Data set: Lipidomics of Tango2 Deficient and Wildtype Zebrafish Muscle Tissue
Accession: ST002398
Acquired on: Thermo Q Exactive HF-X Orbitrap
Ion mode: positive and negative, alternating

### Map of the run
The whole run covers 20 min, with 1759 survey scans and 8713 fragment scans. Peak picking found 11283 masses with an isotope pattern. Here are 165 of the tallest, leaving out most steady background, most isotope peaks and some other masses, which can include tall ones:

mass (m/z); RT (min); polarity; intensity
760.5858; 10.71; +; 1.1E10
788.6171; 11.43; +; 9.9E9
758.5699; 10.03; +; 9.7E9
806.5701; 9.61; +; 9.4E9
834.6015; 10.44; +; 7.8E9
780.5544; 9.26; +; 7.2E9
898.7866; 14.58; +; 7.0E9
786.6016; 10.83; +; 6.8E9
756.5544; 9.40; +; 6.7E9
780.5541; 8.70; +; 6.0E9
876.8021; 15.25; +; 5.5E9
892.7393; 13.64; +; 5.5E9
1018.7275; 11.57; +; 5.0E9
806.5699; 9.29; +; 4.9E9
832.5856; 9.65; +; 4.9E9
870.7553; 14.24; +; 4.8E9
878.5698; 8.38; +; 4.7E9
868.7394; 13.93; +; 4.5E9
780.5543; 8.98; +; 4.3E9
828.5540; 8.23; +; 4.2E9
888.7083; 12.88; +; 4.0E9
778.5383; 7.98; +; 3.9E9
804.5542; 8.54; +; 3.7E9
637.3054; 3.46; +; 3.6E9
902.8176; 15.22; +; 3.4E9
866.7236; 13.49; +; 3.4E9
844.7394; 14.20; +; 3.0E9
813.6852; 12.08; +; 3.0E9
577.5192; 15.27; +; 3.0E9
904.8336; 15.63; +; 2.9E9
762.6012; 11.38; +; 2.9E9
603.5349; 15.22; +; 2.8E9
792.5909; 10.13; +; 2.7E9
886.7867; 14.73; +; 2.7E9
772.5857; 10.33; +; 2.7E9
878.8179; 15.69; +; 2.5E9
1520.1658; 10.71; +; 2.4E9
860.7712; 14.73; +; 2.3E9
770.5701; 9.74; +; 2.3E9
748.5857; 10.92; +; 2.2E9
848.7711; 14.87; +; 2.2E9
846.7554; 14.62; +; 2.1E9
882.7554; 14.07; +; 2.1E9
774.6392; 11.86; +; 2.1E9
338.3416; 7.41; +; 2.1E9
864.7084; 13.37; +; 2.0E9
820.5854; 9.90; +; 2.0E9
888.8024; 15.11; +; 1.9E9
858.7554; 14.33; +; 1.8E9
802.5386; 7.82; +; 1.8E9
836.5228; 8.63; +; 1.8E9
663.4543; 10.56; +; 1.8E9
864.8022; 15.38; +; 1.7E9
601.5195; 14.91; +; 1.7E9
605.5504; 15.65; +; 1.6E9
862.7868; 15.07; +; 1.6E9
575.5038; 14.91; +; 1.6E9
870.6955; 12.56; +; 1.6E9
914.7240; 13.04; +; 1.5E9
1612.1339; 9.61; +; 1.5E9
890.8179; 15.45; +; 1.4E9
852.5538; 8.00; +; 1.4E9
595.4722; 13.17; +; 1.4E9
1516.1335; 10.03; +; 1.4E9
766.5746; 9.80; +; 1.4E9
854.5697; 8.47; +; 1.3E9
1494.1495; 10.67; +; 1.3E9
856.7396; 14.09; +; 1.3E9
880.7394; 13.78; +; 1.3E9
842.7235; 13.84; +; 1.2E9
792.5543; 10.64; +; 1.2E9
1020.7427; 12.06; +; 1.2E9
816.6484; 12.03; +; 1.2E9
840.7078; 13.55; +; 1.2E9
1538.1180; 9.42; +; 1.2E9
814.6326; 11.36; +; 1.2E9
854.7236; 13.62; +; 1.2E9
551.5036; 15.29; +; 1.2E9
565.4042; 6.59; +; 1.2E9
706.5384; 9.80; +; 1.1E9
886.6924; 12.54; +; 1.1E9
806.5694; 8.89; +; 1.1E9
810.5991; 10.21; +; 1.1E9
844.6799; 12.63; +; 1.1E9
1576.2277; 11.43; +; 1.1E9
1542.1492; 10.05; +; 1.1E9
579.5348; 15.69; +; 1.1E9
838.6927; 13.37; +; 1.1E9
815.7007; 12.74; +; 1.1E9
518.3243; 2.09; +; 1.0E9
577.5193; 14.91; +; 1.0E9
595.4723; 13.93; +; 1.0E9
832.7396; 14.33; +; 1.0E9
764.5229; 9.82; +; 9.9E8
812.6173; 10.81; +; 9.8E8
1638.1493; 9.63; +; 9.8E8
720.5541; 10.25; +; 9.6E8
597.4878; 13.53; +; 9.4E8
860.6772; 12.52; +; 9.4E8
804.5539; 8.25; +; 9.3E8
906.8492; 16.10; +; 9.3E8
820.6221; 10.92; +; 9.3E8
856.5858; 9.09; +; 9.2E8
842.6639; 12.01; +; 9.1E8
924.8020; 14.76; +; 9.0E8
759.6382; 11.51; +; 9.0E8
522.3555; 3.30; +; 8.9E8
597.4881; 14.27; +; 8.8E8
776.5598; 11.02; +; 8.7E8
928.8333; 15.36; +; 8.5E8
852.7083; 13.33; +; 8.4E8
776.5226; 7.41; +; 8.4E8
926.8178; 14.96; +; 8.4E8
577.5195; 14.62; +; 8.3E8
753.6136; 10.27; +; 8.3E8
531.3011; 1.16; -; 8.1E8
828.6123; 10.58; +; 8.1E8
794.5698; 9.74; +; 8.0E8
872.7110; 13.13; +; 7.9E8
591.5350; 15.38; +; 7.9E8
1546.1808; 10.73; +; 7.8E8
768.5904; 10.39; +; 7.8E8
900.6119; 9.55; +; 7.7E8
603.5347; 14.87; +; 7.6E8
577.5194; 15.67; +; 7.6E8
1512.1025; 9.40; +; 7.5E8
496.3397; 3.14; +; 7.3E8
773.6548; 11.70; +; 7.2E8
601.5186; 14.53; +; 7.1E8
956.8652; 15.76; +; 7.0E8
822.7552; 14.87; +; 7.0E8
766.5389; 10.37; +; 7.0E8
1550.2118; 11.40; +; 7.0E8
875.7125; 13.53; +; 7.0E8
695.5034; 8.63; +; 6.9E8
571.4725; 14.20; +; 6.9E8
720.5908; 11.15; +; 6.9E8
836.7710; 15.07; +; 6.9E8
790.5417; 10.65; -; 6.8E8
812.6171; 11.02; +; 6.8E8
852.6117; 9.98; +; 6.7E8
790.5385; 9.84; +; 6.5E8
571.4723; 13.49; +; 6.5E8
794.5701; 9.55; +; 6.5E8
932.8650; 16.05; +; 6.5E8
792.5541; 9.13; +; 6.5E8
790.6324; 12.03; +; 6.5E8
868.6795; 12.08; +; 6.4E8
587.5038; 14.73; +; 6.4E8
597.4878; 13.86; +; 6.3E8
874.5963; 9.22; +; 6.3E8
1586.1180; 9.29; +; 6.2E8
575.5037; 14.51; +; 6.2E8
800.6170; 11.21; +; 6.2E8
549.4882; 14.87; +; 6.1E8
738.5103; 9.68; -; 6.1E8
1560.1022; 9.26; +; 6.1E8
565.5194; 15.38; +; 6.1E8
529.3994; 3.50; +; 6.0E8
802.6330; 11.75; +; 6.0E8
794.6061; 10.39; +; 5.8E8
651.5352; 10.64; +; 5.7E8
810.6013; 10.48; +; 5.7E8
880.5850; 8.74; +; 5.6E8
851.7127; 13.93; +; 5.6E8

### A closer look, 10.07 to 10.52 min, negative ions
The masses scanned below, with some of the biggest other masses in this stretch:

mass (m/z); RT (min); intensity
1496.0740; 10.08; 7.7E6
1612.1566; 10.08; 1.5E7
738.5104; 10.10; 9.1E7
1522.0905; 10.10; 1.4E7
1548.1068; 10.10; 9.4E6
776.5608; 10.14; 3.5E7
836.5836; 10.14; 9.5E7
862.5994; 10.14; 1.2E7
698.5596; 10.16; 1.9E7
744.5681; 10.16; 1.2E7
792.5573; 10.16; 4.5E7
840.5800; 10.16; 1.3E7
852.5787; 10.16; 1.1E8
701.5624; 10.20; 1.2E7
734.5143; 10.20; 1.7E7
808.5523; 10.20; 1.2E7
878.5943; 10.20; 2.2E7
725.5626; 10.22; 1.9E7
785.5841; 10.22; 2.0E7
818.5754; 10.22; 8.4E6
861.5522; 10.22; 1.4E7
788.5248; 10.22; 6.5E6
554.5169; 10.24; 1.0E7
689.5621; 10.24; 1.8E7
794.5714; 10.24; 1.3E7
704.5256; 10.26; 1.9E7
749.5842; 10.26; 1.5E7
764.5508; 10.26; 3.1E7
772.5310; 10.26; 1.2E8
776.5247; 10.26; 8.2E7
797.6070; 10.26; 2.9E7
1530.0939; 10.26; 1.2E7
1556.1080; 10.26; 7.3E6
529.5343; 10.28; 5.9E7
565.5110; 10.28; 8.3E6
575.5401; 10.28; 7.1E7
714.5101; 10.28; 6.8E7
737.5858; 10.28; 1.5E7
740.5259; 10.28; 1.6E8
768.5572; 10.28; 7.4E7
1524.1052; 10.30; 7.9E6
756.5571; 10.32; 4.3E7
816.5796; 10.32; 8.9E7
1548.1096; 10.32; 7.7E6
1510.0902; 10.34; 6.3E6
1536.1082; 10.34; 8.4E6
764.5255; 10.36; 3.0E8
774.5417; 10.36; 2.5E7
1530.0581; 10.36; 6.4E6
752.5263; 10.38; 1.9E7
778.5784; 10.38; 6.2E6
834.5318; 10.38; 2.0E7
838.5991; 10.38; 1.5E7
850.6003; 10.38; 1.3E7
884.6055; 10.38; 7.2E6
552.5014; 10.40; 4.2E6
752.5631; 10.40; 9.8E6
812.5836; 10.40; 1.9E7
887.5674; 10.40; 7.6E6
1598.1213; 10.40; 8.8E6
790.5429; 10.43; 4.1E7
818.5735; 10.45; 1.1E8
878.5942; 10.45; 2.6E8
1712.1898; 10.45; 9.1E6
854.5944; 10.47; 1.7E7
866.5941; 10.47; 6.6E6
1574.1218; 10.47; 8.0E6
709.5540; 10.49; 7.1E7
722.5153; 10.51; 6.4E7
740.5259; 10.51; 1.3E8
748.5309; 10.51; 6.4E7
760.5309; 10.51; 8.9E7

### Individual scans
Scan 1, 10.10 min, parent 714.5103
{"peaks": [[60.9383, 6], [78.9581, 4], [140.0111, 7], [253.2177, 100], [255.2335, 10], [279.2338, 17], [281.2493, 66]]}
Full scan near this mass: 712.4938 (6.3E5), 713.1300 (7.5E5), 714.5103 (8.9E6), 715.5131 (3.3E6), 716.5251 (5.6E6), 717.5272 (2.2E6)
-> phosphatidylethanolamine; PE 16:1_18:1; C39H74NO8P; [M-H]-.
Peak formulas, by exact mass:
- 281.2493 C18H33O2-
- 279.2338 C18H31O2-
- 255.2335 C16H31O2-
- 253.2177 C16H29O2-

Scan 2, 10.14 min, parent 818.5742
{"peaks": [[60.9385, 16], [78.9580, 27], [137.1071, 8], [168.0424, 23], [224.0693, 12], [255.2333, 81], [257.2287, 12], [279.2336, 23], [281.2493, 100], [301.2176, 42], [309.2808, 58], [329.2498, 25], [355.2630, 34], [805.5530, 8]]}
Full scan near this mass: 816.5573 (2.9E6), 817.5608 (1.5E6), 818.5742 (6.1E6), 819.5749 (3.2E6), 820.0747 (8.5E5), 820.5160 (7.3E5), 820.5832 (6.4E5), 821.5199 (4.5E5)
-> Ion C47H81NO8P-, likely [M-H]- of C47H82NO8P; structure open. (p = 0.88). Likely class: Glycerophospholipids. A better scan would help confirm this.
Peak formulas, by exact mass:
- 355.2630 C17H40O5P-
- 329.2498 C22H33O2-
- 309.2808 C20H37O2-
- 301.2176 C20H29O2-
- 281.2493 C18H33O2-
- 279.2336 C18H31O2-
- 257.2287 C19H29-
- 255.2333 C16H31O2-
- 224.0693 C11H12O5-•
Ranked candidates for C47H82NO8P [M-H]-:
- CCCCCC=CCC=CCC=CCC=CCC=CCCC(=O)OC(COC(=O)CCCCCCCC=CCCCCCCCC)COP(=O)(O)OCCN(C)C: 0.24
- CCCCCC=CCC=CCC=CCC=CCC=CCCC(=O)OCC(COP(=O)(O)OCCN(C)C)OC(=O)CCCCCCCC=CCCCCCCCC: 0.09
- other: 0.67

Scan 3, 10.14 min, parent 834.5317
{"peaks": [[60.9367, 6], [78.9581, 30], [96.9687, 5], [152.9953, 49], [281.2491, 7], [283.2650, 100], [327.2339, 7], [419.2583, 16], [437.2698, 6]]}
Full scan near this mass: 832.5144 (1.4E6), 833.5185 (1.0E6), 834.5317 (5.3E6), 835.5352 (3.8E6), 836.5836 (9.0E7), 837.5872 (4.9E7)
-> The ion is C46H77NO10P-. (p = 0.98). Likely class: Glycerophospholipids.
Peak formulas, by exact mass:
- 419.2583 C21H40O6P-
- 327.2339 C22H31O2-
- 283.2650 C18H35O2-
- 281.2491 C18H33O2-

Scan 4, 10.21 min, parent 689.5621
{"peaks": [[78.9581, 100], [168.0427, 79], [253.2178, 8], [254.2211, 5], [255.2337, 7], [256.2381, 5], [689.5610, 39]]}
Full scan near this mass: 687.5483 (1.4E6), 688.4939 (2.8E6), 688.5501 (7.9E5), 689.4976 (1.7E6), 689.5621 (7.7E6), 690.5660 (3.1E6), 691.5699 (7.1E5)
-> Best ion formula, uncertain: C38H78N2O6P-. This ion alone may not settle the call.

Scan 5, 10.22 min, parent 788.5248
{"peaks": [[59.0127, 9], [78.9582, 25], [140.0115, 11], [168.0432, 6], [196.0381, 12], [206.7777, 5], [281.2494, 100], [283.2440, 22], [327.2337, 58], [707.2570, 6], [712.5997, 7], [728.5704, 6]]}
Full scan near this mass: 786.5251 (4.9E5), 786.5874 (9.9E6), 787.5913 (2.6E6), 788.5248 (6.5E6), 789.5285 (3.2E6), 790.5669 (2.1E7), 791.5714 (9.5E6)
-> PE 18:1_22:6, C45H76NO8P, [M-H]-; phosphatidylethanolamine by its class-specific fragments.
Peak formulas, by exact mass:
- 327.2337 C22H31O2-
- 283.2440 C21H31-
- 281.2494 C18H33O2-
- 196.0381 C5H11NO5P-
- 168.0432 C4H11NO4P-
- 140.0115 C2H7NO4P-

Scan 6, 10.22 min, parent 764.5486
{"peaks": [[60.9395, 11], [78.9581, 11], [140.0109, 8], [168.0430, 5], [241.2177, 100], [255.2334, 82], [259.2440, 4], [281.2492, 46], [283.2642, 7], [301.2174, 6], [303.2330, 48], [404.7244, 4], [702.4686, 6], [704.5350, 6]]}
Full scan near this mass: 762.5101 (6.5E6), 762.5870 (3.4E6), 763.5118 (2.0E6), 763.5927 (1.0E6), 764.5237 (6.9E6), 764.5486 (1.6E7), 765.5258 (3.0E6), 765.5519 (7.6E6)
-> Best ion formula, uncertain: C40H79NO10P-. This ion alone may not settle the call. (p = 0.56).
Peak formulas, by exact mass:
- 303.2330 C20H31O2-
- 301.2174 C20H29O2-
- 283.2642 C18H35O2-
- 281.2492 C18H33O2-
- 259.2440 C19H31-
- 255.2334 C16H31O2-
- 241.2177 C15H29O2-
- 168.0430 C4H11NO4P-

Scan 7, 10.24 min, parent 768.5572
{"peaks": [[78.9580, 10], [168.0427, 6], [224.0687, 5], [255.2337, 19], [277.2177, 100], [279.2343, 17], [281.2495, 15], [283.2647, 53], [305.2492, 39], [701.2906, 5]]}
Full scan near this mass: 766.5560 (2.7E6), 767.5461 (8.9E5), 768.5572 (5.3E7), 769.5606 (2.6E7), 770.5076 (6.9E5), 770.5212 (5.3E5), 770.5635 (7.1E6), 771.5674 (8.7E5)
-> Ion C43H79NO8P-, likely [M-H]- of C43H80NO8P; structure open. (p = 0.92). Likely class: Glycerophospholipids.
Peak formulas, by exact mass:
- 305.2492 C20H33O2-
- 283.2647 C18H35O2-
- 281.2495 C18H33O2-
- 279.2343 C18H31O2-
- 277.2177 C18H29O2-
- 255.2337 C16H31O2-
Ranked candidates for C43H80NO8P [M-H]-:
- PE-NMe2(18:3(9Z,12Z,15Z)/18:0), CCC=CCC=CCC=CCCCCCCCC(=O)OCC(COP(=O)(O)OCCN(C)C)OC(=O)CCCCCCCCCCCCCCCCC: 0.29
- other: 0.71

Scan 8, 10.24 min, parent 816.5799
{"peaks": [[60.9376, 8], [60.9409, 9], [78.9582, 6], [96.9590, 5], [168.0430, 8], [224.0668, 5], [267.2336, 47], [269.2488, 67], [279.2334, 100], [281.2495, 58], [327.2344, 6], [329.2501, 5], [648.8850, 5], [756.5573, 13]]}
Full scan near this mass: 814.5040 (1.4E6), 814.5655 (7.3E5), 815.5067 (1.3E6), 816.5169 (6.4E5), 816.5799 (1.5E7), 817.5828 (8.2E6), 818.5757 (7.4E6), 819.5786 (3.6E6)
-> Lipid: PC 35:2 (C43H82NO8P, [M+HCOO]-).
Peak formulas, by exact mass:
- 756.5573 C42H79NO8P- (loss of C2H4O2)
- 329.2501 C22H33O2-
- 327.2344 C22H31O2-
- 281.2495 C18H33O2-
- 279.2334 C18H31O2-
- 269.2488 C17H33O2-
- 267.2336 C17H31O2-
- 168.0430 C4H11NO4P-

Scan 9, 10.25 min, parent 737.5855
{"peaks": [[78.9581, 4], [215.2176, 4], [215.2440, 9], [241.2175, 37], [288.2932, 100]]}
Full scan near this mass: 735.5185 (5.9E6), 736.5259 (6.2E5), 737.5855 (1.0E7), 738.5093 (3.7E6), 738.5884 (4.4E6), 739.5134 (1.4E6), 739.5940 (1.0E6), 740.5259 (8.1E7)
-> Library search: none. Ranked ion formulas (unconfirmed): C46H77N2O5- 0.10.

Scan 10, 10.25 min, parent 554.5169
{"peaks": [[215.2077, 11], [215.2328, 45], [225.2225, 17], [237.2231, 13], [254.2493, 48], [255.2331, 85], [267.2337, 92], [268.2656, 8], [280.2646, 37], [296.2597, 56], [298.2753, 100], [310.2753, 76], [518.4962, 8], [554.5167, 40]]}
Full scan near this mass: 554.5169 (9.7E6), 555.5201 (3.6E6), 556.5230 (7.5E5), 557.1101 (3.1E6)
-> The ion is C34H68NO4-. (p = 0.99). Likely class: Sphingolipids.
Peak formulas, by exact mass:
- 554.5167 precursor
- 518.4962 C34H64NO2- (loss of 2 H2O)
- 310.2753 C19H36NO2-
- 298.2753 C18H36NO2-
- 296.2597 C18H34NO2-
- 280.2646 C18H34NO-
- 268.2656 C17H34NO-
- 267.2337 C17H31O2-
- 255.2331 C16H31O2-
- 254.2493 C16H32NO-
- 237.2231 C16H29O-
- 225.2225 C15H29O-

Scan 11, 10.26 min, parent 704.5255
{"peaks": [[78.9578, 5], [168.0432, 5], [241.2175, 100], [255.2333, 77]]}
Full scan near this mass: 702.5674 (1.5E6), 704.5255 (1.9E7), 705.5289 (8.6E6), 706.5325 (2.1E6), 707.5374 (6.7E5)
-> Ion C38H75NO8P-, likely [M-H]- of C38H76NO8P; structure open. (p = 0.99). Likely class: Glycerophospholipids.
Peak formulas, by exact mass:
- 255.2333 C16H31O2-
- 241.2175 C15H29O2-
- 168.0432 C4H11NO4P-
Ranked candidates for C38H76NO8P [M-H]-:
- PE-NMe2(16:0/15:0), CCCCCCCCCCCCCCCC(=O)OCC(COP(=O)(O)OCCN(C)C)OC(=O)CCCCCCCCCCCCCC: 0.13
- other: 0.87

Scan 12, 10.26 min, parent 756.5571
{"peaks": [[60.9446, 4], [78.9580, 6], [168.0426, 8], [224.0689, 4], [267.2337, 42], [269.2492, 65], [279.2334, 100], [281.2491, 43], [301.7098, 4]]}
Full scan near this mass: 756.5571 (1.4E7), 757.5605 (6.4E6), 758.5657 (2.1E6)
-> Elutes with scan 8, whose fragments include this mass, so it may be a piece broken off in the ion source. Without that clue: Ion C42H79NO8P-, likely [M-H]- of C42H80NO8P; structure open. (p = 0.99). Likely class: Glycerophospholipids.
Peak formulas, by exact mass:
- 281.2491 C18H33O2-
- 279.2334 C18H31O2-
- 269.2492 C17H33O2-
- 267.2337 C17H31O2-

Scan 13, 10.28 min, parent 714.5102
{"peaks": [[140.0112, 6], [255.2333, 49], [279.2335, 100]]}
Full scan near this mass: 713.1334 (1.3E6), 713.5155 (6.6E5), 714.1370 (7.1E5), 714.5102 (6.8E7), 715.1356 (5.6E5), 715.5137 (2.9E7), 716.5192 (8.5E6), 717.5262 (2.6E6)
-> The fragments point to phosphatidylethanolamine: PE 16:0_18:2, C39H74NO8P, [M-H]-.
Peak formulas, by exact mass:
- 279.2335 C18H31O2-
- 255.2333 C16H31O2-

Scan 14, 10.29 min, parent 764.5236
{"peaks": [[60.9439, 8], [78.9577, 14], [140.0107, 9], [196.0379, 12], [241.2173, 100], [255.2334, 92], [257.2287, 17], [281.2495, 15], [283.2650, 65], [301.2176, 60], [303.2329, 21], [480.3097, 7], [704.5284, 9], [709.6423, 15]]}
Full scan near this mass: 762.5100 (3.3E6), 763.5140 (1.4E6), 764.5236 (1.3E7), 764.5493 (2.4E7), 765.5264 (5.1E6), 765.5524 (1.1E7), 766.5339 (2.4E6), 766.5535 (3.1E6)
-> The ion is C43H75NO8P-. (p = 0.97) Likely class: Glycerophospholipids. The spectrum may be mixed.
Peak formulas, by exact mass:
- 480.3097 C23H47NO7P-
- 303.2329 C20H31O2-
- 301.2176 C20H29O2-
- 283.2650 C18H35O2-
- 281.2495 C18H33O2-
- 257.2287 C19H29-
- 255.2334 C16H31O2-
- 196.0379 C5H11NO5P-

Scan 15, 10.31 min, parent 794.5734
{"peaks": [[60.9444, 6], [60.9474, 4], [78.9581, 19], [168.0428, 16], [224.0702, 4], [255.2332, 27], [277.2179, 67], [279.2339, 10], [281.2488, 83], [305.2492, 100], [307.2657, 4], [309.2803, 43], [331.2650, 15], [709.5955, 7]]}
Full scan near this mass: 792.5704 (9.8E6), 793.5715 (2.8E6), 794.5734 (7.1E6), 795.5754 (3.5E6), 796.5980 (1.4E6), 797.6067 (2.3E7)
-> Ion C45H81NO8P-, likely [M-H]- of C45H82NO8P; structure open. (p = 0.90). Likely class: Glycerophospholipids.
Peak formulas, by exact mass:
- 331.2650 C22H35O2-
- 309.2803 C20H37O2-
- 307.2657 C20H35O2-
- 305.2492 C20H33O2-
- 281.2488 C18H33O2-
- 279.2339 C18H31O2-
- 277.2179 C18H29O2-
- 255.2332 C16H31O2-
- 224.0702 C7H15NO5P-
- 168.0428 C8H8O4-•

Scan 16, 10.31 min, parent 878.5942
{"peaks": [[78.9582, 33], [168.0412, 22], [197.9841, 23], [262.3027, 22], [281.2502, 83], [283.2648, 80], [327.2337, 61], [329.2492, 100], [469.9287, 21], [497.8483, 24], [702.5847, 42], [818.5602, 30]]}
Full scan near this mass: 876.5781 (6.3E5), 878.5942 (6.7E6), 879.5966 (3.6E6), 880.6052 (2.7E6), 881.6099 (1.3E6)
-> The ion is C49H85NO10P-. (p = 1.00). Likely class: Glycerophospholipids.
Peak formulas, by exact mass:
- 329.2492 C22H33O2-
- 327.2337 C22H31O2-
- 283.2648 C18H35O2-
- 281.2502 C18H33O2-

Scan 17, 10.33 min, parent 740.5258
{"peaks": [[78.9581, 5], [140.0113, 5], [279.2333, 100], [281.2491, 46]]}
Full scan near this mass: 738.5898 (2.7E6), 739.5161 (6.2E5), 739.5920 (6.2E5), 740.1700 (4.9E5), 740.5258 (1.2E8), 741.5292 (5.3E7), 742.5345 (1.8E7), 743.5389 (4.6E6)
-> phosphatidylethanolamine; PE 18:1_18:2; C41H76NO8P; [M-H]-.
Peak formulas, by exact mass:
- 281.2491 C18H33O2-
- 279.2333 C18H31O2-

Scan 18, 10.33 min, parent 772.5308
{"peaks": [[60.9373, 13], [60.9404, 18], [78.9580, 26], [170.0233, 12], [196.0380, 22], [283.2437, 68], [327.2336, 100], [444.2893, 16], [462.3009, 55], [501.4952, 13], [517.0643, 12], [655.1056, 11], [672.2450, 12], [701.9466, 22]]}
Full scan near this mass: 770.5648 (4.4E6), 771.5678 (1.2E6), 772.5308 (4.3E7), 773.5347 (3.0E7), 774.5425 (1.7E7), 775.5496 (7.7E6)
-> Ion C45H75NO7P-, likely [M-H]- of C45H76NO7P; structure open. (p = 0.95). Likely class: Glycerophospholipids.
Peak formulas, by exact mass:
- 501.4952 C34H63NO-•
- 462.3009 C23H45NO6P-
- 444.2893 C23H43NO5P-
- 327.2336 C22H31O2-
- 283.2437 C21H31-
- 196.0380 C5H11NO5P-
- 170.0233 C3H9NO5P-

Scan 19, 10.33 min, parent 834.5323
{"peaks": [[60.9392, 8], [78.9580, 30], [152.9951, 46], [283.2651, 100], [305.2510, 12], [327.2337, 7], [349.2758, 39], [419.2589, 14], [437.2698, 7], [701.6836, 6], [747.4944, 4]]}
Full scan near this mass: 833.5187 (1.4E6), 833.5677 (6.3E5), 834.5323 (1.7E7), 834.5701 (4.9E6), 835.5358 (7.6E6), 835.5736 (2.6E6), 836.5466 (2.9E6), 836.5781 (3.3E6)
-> The ion is C46H77NO10P-. (p = 0.98). Likely class: Glycerophospholipids.
Peak formulas, by exact mass:
- 419.2589 C21H40O6P-
- 349.2758 C22H37O3-
- 327.2337 C22H31O2-
- 305.2510 C20H33O2-
- 283.2651 C18H35O2-

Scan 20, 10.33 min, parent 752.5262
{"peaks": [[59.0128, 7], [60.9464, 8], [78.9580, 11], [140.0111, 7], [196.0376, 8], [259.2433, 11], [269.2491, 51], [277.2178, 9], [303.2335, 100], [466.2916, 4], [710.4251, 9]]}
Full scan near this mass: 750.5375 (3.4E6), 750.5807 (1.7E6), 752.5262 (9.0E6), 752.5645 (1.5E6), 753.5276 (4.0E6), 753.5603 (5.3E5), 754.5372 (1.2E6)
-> Fragments are those of a phosphatidylethanolamine. Mass fits PE 17:0_20:4, C42H76NO8P, as [M-H]-.
Peak formulas, by exact mass:
- 303.2335 C20H31O2-
- 277.2178 C18H29O2-
- 269.2491 C17H33O2-
- 259.2433 C19H31-

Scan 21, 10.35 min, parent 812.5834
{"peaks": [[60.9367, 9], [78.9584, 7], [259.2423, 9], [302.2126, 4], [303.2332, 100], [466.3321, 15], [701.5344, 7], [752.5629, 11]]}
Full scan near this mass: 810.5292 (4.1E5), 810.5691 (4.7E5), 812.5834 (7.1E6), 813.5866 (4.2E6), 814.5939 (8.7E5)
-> Tentatively the lipid PC O-36:4 (C44H82NO7P, [M+HCOO]-). (p = 0.57).
Peak formulas, by exact mass:
- 752.5629 C43H79NO7P- (loss of C2H4O2)
- 466.3321 C23H49NO6P-
- 303.2332 C20H31O2-
- 302.2126 C19H28NO2-

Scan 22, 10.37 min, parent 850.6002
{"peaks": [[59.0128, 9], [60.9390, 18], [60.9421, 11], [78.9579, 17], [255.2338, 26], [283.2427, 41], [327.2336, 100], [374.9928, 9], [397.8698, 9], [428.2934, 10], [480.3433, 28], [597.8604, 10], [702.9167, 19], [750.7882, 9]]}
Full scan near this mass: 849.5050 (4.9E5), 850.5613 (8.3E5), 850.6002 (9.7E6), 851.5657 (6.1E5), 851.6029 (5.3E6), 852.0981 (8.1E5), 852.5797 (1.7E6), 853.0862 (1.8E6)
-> Best ion formula, uncertain: C48H85NO9P-.

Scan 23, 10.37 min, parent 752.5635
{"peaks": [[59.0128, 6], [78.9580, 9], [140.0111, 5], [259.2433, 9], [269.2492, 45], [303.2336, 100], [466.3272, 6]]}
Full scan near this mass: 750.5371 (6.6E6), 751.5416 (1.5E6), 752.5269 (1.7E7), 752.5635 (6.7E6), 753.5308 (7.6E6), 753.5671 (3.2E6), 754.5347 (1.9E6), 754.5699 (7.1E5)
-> Appears at about the same time as scan 21, whose fragments include this mass, so it may be a piece formed before the scan. Without that clue: Best ion formula, uncertain: C43H79NO7P-. This ion alone may not settle the call. (p = 0.72) The spectrum may be mixed.
Peak formulas, by exact mass:
- 303.2336 C20H31O2-
- 269.2492 C17H33O2-
- 259.2433 C19H31-

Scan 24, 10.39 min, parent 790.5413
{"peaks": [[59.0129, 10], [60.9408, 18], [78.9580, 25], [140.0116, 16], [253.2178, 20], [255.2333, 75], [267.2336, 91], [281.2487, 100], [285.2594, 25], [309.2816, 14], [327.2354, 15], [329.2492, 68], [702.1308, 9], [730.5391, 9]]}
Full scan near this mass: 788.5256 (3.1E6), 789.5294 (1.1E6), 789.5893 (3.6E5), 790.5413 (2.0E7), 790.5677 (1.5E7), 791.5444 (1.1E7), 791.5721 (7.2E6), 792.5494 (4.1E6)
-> Level 3: PE 18:1_22:5 | C45H78NO8P | [M-H]-.
Peak formulas, by exact mass:
- 329.2492 C22H33O2-
- 327.2354 C22H31O2-
- 309.2816 C20H37O2-
- 285.2594 C21H33-
- 281.2487 C18H33O2-
- 267.2336 C17H31O2-
- 255.2333 C16H31O2-
- 253.2178 C16H29O2-
- 140.0116 C2H7NO4P-

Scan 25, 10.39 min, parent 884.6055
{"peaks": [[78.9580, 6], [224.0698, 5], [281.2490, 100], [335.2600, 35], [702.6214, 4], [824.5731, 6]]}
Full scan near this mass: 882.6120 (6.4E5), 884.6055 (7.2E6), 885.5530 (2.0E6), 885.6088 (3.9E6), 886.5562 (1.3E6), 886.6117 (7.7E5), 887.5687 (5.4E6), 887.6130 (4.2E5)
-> The ion is C48H87NO11P-. This ion alone may not settle the call. (p = 0.95).
Peak formulas, by exact mass:
- 335.2600 C21H35O3-
- 281.2490 C18H33O2-
- 224.0698 C7H15NO5P-

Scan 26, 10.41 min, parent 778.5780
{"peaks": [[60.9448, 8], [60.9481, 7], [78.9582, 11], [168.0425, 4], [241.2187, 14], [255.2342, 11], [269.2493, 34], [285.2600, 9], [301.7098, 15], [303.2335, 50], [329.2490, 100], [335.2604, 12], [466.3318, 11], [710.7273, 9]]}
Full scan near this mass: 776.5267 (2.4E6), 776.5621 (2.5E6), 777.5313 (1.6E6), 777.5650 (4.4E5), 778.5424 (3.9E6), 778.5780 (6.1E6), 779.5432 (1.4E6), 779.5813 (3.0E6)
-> Ion C45H81NO7P-, likely [M-H]- of C45H82NO7P; structure open. (p = 0.97). Likely class: Glycerophospholipids.
Peak formulas, by exact mass:
- 466.3318 C23H49NO6P-
- 335.2604 C21H35O3-
- 329.2490 C22H33O2-
- 303.2335 C20H31O2-
- 285.2600 C21H33-
- 269.2493 C17H33O2-
- 255.2342 C16H31O2-
- 241.2187 C15H29O2-

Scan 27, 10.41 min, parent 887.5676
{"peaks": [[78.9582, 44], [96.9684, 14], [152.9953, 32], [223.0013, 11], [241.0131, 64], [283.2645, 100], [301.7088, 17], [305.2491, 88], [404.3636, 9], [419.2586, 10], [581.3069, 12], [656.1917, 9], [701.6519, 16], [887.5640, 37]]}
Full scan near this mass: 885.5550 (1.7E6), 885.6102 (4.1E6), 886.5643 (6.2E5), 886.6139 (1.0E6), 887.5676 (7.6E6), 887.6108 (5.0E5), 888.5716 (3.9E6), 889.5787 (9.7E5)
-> [M-H]- of PI 18:0_20:3, C47H85O13P (rule-based lipid annotation).
Peak formulas, by exact mass:
- 887.5640 precursor
- 419.2586 C21H40O6P-
- 305.2491 C20H33O2-
- 283.2645 C18H35O2-
- 241.0131 C6H10O8P-
- 223.0013 C6H8O7P-

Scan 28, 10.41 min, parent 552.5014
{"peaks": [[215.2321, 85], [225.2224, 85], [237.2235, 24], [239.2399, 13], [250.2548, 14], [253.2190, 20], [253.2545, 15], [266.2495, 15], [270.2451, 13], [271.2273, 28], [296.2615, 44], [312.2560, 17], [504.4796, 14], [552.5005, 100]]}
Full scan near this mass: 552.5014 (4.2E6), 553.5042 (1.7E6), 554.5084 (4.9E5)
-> Best ion formula, uncertain: C34H66NO4-. (p = 0.80).
Peak formulas, by exact mass:
- 552.5005 precursor
- 504.4796 C33H62NO2- (loss of CH4O2)
- 312.2560 C18H34NO3-
- 296.2615 C18H34NO2-
- 270.2451 C16H32NO2-
- 266.2495 C17H32NO-
- 253.2545 C17H33O-
- 253.2190 C16H29O2-
- 250.2548 C17H32N-
- 239.2399 C16H31O-
- 237.2235 C16H29O-
- 225.2224 C15H29O-

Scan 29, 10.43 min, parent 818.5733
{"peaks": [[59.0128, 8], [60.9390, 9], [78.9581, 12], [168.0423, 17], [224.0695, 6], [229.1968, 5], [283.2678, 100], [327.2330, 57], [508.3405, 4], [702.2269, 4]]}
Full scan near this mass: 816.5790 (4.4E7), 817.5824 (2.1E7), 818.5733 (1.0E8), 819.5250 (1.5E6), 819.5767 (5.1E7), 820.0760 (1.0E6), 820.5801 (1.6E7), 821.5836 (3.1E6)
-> The ion is C47H81NO8P-. Some main peaks are unassigned, so the spectrum may be mixed.

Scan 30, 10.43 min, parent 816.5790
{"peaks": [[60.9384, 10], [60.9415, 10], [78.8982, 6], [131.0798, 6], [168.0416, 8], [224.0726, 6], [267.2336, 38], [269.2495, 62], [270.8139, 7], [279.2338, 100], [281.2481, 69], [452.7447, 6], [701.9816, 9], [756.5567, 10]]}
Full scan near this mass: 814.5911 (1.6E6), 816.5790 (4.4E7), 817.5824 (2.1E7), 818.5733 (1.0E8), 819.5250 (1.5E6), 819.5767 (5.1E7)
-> Level 3: PC 35:2 | C43H82NO8P | [M+HCOO]-.
Peak formulas, by exact mass:
- 756.5567 C42H79NO8P- (loss of C2H4O2)
- 279.2338 C18H31O2-
- 269.2495 C17H33O2-
- 267.2336 C17H31O2-
- 224.0726 C14H10NO2-

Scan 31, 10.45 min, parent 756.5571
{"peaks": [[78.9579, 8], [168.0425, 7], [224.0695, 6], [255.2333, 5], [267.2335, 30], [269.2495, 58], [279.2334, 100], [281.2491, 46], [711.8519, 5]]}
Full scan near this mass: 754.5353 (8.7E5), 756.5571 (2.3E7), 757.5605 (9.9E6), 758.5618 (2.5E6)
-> This mass peaks at the same time as that of scan 8, whose fragments include this mass, so it may be a piece broken off in the ion source. Going by this scan only: The ion is C42H79NO8P-. (p = 0.99). Likely class: Glycerophospholipids.
Peak formulas, by exact mass:
- 281.2491 C18H33O2-
- 279.2334 C18H31O2-
- 269.2495 C17H33O2-
- 267.2335 C17H31O2-
- 255.2333 C16H31O2-
- 224.0695 C7H15NO5P-

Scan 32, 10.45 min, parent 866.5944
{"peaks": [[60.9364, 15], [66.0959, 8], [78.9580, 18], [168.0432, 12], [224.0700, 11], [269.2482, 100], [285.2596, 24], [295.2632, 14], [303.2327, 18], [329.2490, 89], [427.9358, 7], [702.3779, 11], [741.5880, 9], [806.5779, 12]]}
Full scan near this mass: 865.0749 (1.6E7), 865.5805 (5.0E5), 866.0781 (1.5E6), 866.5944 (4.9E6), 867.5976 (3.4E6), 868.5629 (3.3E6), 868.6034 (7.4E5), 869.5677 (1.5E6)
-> phosphatidylcholine; PC 17:0_22:5; C47H84NO8P; [M+HCOO]-. Double-bond positions are not determined.
Peak formulas, by exact mass:
- 329.2490 C22H33O2-
- 285.2596 C21H33-
- 224.0700 C7H15NO5P-
- 168.0432 C4H11NO4P-

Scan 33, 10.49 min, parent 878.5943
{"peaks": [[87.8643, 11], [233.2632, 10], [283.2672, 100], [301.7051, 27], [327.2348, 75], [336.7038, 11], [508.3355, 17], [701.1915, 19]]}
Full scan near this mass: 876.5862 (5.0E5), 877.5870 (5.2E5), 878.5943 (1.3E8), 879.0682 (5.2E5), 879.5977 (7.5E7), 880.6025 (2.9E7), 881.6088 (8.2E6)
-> Best ion formula, uncertain: C49H85NO10P-. Some main peaks are unassigned, so the spectrum may be mixed.

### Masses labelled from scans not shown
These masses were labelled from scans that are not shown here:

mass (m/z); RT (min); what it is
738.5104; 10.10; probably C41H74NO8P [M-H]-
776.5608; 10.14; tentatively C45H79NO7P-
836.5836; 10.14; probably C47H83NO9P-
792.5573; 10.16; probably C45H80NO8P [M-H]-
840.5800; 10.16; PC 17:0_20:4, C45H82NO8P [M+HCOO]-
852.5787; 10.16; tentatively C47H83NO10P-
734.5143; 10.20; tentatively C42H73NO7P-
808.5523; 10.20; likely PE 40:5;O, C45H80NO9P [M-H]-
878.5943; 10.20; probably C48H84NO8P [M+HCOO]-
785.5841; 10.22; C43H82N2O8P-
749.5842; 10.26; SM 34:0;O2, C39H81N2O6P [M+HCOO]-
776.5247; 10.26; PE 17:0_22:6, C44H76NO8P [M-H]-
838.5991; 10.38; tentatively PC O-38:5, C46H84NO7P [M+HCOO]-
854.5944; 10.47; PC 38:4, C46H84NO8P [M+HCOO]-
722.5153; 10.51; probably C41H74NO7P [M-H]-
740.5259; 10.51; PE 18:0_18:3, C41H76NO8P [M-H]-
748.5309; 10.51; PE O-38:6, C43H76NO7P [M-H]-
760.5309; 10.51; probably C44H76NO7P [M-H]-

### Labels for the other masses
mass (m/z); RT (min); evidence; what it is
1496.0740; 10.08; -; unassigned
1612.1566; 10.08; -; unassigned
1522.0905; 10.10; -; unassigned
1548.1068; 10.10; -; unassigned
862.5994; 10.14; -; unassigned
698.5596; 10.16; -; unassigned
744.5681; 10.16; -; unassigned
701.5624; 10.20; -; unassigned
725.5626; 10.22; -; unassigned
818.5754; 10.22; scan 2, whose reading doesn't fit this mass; unassigned
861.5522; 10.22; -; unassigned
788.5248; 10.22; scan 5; PE 18:1_22:6, C45H76NO8P [M-H]-
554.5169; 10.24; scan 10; C34H68NO4-
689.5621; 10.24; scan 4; tentatively C38H78N2O6P-
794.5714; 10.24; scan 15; probably C45H82NO8P [M-H]-
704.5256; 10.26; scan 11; probably C38H76NO8P [M-H]-
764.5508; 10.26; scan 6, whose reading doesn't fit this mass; unassigned
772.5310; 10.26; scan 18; probably C45H76NO7P [M-H]-
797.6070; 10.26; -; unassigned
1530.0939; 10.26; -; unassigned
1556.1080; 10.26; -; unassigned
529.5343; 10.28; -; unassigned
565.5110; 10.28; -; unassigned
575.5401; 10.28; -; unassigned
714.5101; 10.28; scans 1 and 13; PE 16:1_18:1, C39H74NO8P [M-H]-
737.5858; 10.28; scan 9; unassigned
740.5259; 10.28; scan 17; PE 18:1_18:2, C41H76NO8P [M-H]-
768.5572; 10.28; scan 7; probably C43H80NO8P [M-H]-
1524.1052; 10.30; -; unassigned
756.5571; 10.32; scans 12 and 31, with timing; C42H79NO8P-, probably an in-source fragment of the molecule that gives 816.5796 (PC 35:2)
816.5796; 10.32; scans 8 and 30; PC 35:2, C43H82NO8P [M+HCOO]-
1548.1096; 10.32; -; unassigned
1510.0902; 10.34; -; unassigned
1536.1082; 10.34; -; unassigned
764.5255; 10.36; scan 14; C43H75NO8P- (the spectrum may be mixed)
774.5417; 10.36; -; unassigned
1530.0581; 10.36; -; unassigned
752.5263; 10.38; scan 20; PE 17:0_20:4, C42H76NO8P [M-H]-
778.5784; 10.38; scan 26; probably C45H82NO7P [M-H]-
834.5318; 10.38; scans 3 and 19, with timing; C46H77NO10P-, though it may just be [M-H+CH3COONa]- of the molecule that gives 752.5263 (PE 17:0_20:4)
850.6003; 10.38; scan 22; tentatively C48H85NO9P-
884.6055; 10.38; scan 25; probably C48H87NO11P-
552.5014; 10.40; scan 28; tentatively C34H66NO4-
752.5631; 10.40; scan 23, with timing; C43H79NO7P-, probably an in-source fragment of the molecule that gives 812.5836 (tentatively PC O-36:4)
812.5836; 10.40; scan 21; tentatively PC O-36:4, C44H82NO7P [M+HCOO]-
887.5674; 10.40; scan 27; PI 18:0_20:3, C47H85O13P [M-H]-
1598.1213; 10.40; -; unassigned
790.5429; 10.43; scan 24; PE 18:1_22:5, C45H78NO8P [M-H]-
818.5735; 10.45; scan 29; probably C47H81NO8P- (the spectrum may be mixed)
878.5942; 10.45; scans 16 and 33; C49H85NO10P-
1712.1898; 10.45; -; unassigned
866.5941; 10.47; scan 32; PC 17:0_22:5, C47H84NO8P [M+HCOO]-
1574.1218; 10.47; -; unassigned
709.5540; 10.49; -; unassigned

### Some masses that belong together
- At 10.32 min, 2 masses probably come from one molecule, PC 35:2 (C43H82NO8P): 816.5796 [M+HCOO]- and 756.5571 fragment.
- At 10.40 min, 2 masses probably come from one molecule, tentatively PC O-36:4 (C44H82NO7P): 812.5836 [M+HCOO]- and 752.5631 fragment.